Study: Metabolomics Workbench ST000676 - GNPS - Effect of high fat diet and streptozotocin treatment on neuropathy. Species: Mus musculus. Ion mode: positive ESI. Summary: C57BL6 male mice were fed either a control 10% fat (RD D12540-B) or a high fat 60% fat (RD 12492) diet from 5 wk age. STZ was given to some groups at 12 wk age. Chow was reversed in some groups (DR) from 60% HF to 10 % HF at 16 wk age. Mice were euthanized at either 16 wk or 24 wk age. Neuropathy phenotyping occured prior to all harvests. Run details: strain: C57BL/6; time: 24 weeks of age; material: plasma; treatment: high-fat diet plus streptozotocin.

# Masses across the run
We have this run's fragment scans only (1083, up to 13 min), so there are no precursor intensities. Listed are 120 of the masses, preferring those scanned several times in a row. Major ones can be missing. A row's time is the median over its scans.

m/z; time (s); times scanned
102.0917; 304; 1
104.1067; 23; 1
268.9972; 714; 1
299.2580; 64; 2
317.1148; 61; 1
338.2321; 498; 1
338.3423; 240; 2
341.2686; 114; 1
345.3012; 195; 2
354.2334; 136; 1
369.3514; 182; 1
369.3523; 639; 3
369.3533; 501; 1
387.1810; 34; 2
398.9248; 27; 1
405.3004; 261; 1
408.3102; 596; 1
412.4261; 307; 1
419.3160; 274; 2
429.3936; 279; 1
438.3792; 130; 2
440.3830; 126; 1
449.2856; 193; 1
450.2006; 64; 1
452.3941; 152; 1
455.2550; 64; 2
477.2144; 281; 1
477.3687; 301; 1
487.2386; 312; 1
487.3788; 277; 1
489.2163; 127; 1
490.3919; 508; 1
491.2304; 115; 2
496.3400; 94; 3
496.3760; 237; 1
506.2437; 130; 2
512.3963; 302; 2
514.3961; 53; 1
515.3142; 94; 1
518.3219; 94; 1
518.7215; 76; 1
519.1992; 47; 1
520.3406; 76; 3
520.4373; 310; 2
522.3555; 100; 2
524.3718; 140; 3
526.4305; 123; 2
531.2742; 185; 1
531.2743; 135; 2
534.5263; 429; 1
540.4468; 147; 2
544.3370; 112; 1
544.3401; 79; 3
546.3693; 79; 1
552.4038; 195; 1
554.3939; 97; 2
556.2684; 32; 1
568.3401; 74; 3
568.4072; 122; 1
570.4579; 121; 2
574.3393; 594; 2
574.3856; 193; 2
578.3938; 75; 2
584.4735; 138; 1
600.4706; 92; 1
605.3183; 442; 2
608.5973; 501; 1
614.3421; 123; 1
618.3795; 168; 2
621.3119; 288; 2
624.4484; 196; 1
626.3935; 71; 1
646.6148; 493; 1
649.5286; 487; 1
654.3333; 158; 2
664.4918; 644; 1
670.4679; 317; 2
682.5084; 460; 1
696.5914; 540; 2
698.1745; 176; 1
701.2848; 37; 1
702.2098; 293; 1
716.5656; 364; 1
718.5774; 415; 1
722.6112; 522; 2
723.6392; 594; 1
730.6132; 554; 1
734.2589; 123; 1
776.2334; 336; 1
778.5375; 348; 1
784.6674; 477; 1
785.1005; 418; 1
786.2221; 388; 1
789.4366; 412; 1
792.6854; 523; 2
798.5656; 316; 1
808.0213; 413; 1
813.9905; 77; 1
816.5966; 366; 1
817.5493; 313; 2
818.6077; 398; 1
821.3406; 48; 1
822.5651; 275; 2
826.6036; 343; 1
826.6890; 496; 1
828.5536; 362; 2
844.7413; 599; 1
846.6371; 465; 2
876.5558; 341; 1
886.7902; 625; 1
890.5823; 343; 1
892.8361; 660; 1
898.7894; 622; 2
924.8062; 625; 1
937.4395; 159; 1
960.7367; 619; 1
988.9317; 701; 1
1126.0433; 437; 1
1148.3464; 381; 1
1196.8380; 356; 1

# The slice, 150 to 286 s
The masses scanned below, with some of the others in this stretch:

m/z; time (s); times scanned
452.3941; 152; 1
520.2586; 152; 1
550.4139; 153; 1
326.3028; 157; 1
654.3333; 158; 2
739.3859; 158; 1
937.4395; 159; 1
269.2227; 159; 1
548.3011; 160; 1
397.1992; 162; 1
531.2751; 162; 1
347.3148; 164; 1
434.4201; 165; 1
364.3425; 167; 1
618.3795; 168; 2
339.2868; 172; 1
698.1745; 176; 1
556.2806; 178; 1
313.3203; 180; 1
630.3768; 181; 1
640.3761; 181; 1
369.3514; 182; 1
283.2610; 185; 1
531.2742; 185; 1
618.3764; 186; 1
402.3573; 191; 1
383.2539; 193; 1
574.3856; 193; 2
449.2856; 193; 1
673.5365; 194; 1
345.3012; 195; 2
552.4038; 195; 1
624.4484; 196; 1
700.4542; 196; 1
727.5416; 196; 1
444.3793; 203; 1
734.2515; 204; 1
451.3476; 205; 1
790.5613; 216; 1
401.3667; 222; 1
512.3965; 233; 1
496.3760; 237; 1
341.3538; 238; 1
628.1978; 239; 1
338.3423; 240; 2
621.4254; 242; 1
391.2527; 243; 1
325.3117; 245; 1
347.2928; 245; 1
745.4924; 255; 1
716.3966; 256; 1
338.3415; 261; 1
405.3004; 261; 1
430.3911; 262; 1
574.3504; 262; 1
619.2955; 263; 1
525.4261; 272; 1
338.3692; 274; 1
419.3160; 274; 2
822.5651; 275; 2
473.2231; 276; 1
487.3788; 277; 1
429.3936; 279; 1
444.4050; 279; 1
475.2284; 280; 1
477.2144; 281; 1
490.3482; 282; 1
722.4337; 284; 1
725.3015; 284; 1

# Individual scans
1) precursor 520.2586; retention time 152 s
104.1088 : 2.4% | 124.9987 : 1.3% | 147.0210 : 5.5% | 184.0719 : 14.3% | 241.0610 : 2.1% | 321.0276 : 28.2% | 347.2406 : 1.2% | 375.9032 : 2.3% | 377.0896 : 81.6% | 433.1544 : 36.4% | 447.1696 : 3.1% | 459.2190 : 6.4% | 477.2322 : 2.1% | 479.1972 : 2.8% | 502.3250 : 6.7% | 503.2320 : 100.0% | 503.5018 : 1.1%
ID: Losses from the precursor: NH3 to 503.2320. Formula candidates: C33H34N3O3+, score 0.24.

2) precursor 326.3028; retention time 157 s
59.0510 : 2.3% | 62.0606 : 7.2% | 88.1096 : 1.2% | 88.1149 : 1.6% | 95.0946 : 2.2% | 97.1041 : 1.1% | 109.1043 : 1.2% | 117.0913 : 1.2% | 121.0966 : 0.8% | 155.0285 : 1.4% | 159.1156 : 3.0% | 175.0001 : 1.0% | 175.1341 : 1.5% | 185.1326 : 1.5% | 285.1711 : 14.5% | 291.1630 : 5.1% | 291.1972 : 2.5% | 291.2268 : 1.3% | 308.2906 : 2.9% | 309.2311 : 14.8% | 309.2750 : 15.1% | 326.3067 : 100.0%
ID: Losses from the precursor: NH3 to 309.2750, H2O to 308.2906. Small ions: 121.0966 C4H13N2O2+, 117.0913 C6H13O2+, 62.0606 C2H8NO+.

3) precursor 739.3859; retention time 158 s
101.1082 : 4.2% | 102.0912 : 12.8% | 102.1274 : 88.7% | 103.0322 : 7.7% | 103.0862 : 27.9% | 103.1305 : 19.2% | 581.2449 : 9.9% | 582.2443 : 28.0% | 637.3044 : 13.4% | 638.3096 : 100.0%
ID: Small ions: 103.0862 C4H11N2O+, 102.1274 C6H16N+.

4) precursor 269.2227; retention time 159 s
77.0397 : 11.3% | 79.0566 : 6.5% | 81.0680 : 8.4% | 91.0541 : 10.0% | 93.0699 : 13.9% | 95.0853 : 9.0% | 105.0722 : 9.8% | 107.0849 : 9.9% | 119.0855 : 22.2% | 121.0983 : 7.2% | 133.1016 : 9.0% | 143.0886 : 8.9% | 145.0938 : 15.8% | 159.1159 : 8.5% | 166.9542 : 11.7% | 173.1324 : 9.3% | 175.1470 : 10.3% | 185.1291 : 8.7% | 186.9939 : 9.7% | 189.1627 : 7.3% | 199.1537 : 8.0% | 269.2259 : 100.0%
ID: Small ions: 133.1016 C10H13+, 119.0855 C9H11+, 107.0849 C8H11+, 95.0853 C7H11+, 93.0699 C7H9+, 91.0541 C7H7+.

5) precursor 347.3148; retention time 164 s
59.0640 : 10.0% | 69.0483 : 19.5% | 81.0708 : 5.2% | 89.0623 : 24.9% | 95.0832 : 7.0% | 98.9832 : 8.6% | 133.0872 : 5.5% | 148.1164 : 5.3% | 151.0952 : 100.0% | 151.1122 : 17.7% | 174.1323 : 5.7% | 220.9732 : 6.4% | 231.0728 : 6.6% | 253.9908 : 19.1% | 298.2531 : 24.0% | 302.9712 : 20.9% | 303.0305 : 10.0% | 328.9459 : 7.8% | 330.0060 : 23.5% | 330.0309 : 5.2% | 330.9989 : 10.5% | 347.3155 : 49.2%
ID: Tentatively 2-[2-(2-tetradecoxyethoxy)ethoxy]ethanol, CCCCCCCCCCCCCCOCCOCCOCCO or a related isomer (C20H42O4, [M+H]+).

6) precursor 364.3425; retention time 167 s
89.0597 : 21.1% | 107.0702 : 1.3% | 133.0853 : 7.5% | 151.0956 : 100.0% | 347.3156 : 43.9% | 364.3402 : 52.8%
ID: Comes out with scan 5, and the two masses fit one molecule, C20H42O4, as [M+H]+ there and [M+NH4]+ here. Likely 2-[2-(2-tetradecoxyethoxy)ethoxy]ethanol, CCCCCCCCCCCCCCOCCOCCOCCO or a close isomer (C20H42O4, [M+NH4]+). Likely class: Organooxygen compounds.
Annotated peaks: 151.0956: C6H15O4+; 347.3156: C20H43O4+; 364.3402: precursor

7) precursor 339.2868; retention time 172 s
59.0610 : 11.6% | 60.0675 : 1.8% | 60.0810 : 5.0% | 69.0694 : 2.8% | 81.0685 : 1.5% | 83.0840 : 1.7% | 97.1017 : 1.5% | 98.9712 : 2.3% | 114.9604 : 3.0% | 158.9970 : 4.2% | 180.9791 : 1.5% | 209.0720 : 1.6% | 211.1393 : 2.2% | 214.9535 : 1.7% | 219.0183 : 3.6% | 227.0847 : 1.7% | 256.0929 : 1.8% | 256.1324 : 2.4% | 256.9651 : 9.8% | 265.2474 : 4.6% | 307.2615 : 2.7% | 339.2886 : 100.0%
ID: Small ions: 97.1017 C7H13+, 69.0694 C5H9+, 60.0810 C3H10N+, 59.0610 C2H7N2+.

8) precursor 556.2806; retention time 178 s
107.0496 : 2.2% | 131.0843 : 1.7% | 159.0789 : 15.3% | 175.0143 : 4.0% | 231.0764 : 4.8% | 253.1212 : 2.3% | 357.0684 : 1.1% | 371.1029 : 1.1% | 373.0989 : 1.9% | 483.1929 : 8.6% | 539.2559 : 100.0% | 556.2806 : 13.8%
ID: Formula candidates: C33H38N3O5+, score 0.17.

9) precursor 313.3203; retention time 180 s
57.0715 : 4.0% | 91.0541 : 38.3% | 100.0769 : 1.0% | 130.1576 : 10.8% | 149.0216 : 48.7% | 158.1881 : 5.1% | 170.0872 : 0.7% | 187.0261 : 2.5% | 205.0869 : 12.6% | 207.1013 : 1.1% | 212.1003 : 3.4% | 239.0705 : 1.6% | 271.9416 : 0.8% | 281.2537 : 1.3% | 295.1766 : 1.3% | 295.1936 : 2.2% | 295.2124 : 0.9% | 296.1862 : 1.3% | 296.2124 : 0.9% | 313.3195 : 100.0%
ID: Small ions: 130.1576 C8H20N+, 91.0541 C7H7+.

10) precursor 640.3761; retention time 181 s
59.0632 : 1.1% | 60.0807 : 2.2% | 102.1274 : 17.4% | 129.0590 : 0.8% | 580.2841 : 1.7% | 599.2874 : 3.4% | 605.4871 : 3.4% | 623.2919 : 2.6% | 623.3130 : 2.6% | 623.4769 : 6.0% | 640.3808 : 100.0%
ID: Small ions: 102.1274 C6H16N+, 60.0807 C3H10N+.

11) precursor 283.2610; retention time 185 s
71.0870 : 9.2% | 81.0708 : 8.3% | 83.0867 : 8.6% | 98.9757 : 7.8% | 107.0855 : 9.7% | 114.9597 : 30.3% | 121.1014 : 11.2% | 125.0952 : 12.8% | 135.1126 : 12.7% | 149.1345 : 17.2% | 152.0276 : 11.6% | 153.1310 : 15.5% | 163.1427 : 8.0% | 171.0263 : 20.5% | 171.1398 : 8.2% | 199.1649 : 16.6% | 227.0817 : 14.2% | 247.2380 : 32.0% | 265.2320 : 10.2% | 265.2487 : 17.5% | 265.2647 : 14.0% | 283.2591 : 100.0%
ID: Losses from the precursor: H2O to 265.2487, 2 H2O to 247.2380. Small ions: 81.0708 C6H9+.

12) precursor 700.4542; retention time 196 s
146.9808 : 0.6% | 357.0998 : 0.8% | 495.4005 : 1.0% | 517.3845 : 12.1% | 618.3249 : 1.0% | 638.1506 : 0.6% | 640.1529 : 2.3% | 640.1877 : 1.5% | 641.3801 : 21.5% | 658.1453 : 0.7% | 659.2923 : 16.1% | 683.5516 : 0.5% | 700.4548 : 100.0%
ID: A weak lead: PC 27:1;O, C35H68NO9P, [M+Na]+.
Annotated peaks: 641.3801: C32H59NaO9P+; 700.4548: precursor

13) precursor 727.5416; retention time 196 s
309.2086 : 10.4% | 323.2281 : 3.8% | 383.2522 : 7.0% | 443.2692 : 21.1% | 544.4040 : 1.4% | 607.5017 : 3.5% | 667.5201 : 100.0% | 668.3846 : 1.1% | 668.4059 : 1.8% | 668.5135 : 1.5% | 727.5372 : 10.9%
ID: Losses from the precursor: C2H4O2 to 667.5201. Formula candidates: C40H76N2O7P+, score 0.11.

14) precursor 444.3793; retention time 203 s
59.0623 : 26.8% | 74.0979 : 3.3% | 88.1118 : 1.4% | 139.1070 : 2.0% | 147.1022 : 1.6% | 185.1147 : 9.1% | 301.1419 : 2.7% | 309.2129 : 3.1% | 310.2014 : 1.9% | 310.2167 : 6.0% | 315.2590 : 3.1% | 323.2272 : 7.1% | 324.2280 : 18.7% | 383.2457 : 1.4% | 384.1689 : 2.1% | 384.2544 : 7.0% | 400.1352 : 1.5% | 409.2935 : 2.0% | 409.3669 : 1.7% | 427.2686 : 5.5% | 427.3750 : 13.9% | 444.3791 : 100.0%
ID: Small ions: 147.1022 C7H15O3+, 88.1118 C5H14N+.

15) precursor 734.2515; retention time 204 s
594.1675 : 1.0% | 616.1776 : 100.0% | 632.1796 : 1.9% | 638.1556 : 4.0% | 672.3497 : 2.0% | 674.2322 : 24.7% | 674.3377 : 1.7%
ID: Formula candidates: C31H44NO19+, score 0.15.

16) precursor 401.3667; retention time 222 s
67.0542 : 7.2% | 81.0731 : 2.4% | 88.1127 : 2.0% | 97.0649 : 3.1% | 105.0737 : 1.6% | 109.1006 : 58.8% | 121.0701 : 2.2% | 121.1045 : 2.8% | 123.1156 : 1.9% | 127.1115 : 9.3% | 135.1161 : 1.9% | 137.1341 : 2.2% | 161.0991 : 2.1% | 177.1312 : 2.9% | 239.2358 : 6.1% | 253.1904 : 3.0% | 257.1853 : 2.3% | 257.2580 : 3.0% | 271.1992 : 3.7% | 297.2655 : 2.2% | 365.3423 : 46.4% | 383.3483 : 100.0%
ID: Losses from the precursor: 2 H2O to 365.3423. Small ions: 109.1006 C8H13+, 67.0542 C5H7+.

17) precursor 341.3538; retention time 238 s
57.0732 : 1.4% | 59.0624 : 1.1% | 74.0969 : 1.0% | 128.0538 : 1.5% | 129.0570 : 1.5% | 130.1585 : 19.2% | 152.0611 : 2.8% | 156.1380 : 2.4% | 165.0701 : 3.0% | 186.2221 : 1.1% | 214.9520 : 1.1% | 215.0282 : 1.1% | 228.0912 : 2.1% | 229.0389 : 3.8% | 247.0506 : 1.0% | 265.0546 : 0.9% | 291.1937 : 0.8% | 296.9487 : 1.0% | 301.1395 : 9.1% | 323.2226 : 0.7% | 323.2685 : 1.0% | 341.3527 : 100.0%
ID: Tentatively 1,1-dibutyl-3-dodecylurea, CCCCCCCCCCCCNC(=O)N(CCCC)CCCC or a related isomer (C21H44N2O, [M+H]+). Likely class: Organic carbonic acids and derivatives. This scan alone may not settle the call.
Annotated peaks: 74.0969: C4H12N+; 130.1585: C8H20N+; 156.1380: C9H18NO+; 186.2221: C12H28N+; 341.3527: precursor

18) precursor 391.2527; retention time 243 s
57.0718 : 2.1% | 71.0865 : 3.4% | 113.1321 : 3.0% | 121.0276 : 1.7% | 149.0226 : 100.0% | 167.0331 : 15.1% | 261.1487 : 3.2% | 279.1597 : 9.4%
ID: Formula candidates: C20H39O5S+, score 0.27.

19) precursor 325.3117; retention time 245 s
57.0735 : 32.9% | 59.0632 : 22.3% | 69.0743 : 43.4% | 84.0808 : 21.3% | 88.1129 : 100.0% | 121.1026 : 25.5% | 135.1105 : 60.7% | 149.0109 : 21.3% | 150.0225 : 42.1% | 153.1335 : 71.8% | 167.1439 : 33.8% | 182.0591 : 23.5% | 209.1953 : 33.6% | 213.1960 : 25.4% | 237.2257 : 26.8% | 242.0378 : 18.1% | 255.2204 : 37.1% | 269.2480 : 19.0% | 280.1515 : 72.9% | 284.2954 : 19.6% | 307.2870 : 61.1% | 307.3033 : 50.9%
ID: Losses from the precursor: C4H8 to 269.2480. Small ions: 167.1439 C11H19O+, 88.1129 C5H14N+, 84.0808 C5H10N+.

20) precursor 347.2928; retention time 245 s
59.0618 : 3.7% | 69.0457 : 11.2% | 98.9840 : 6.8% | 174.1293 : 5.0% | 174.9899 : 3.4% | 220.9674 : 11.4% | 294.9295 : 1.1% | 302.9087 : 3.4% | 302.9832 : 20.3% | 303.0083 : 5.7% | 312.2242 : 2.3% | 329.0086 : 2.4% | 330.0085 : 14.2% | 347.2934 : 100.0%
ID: Ion formula probably C21H40NaO2+. This ion alone may not settle the call.

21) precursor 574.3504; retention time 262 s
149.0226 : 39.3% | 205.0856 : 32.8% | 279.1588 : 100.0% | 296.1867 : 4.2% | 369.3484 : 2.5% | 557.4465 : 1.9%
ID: Formula candidates: C29H53NO8P+, score 0.27.

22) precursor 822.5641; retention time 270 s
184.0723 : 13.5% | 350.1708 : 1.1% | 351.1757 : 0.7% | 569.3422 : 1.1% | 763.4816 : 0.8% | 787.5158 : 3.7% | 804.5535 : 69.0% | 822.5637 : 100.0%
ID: Probably PC 38:6;O, C46H80NO9P, as [M+H]+.
Annotated peaks: 184.0723: C5H15NO4P+; 804.5535: C46H79NO8P+; 822.5637: precursor

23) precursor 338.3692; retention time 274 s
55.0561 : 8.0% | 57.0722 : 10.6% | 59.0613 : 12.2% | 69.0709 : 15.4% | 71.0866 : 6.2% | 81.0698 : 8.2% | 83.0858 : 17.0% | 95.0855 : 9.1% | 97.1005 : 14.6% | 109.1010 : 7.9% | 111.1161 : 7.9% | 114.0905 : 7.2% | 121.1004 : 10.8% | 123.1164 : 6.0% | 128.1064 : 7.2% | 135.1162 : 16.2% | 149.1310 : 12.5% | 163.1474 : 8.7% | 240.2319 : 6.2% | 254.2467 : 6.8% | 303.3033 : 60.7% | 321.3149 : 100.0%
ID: Small ions: 135.1162 C10H15+, 123.1164 C9H15+, 121.1004 C9H13+, 111.1161 C8H15+, 109.1010 C8H13+, 97.1005 C7H13+, 95.0855 C7H11+, 83.0858 C6H11+, 81.0698 C6H9+, 69.0709 C5H9+, 59.0613 C2H7N2+.

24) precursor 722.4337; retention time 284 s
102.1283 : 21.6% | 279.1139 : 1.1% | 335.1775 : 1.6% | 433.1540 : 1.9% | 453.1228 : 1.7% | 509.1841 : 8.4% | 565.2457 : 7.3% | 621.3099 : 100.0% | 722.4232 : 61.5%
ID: Small ions: 102.1283 C6H16N+. Formula candidates: C35H64NO14+, score 0.27.

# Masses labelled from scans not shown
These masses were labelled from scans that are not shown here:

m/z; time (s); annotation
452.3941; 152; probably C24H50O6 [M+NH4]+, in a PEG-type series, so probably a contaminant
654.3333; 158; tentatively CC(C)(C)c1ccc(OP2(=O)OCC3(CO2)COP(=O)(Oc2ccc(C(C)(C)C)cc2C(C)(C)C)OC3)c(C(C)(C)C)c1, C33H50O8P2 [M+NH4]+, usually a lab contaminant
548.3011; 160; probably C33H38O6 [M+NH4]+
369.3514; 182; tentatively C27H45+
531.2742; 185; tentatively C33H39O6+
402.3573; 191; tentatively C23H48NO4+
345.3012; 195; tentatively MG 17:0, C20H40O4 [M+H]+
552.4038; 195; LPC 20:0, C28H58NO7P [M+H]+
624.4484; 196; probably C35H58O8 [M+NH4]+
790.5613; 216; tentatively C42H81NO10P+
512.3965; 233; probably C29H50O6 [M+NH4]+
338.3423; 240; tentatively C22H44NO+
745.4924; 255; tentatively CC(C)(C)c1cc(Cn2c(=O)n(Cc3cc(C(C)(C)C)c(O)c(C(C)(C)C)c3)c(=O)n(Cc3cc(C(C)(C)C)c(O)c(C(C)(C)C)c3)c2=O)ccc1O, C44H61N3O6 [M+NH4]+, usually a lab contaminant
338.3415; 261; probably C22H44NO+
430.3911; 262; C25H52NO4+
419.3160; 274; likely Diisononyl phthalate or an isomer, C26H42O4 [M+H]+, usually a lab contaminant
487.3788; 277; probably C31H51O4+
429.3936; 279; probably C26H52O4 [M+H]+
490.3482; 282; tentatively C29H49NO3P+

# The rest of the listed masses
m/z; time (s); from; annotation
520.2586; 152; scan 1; no label
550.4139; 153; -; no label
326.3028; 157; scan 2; no label
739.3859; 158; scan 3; no label
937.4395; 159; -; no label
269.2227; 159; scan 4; no label
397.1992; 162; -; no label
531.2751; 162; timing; probably [M+H]+ of the molecule that gives 548.3011 (C33H38O6)
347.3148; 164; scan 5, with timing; probably [M+H]+ of the molecule that gives 364.3425 (likely 2-[2-(2-tetradecoxyethoxy)ethoxy]ethanol or an isomer), usually a lab contaminant
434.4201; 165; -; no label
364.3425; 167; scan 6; likely 2-[2-(2-tetradecoxyethoxy)ethoxy]ethanol or an isomer, C20H42O4 [M+NH4]+, usually a lab contaminant
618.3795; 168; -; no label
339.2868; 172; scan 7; no label
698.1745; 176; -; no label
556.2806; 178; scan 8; no label
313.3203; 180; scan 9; no label
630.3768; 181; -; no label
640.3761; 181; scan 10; no label
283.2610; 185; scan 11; no label
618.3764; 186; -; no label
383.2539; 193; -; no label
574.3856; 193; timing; probably [M+Na]+ of the molecule that gives 552.4038 (LPC 20:0)
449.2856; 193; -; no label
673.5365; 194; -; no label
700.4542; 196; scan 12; tentatively PC 27:1;O, C35H68NO9P [M+Na]+
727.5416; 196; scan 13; no label
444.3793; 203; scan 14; no label
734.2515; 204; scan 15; no label
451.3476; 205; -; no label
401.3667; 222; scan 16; no label
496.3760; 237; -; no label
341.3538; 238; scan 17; tentatively 1,1-dibutyl-3-dodecylurea or an isomer, C21H44N2O [M+H]+, usually a lab contaminant
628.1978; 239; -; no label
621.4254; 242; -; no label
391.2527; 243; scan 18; no label
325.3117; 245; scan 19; no label
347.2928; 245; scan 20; tentatively C21H40NaO2+
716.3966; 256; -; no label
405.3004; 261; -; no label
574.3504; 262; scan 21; no label
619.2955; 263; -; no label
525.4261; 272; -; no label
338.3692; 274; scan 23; no label
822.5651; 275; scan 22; likely PC 38:6;O, C46H80NO9P [M+H]+
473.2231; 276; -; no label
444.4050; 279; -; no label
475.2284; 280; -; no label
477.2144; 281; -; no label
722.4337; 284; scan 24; no label
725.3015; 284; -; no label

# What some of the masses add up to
- At 160 s, 2 masses probably come from one molecule, C33H38O6: 548.3011 [M+NH4]+ and 531.2751 [M+H]+.
- At 167 s, 2 masses probably come from one molecule, likely 2-[2-(2-tetradecoxyethoxy)ethoxy]ethanol or an isomer (C20H42O4), usually a lab contaminant: 364.3425 [M+NH4]+ and 347.3148 [M+H]+.
- At 195 s, 2 masses probably come from one molecule, LPC 20:0 (C28H58NO7P): 552.4038 [M+H]+ and 574.3856 [M+Na]+.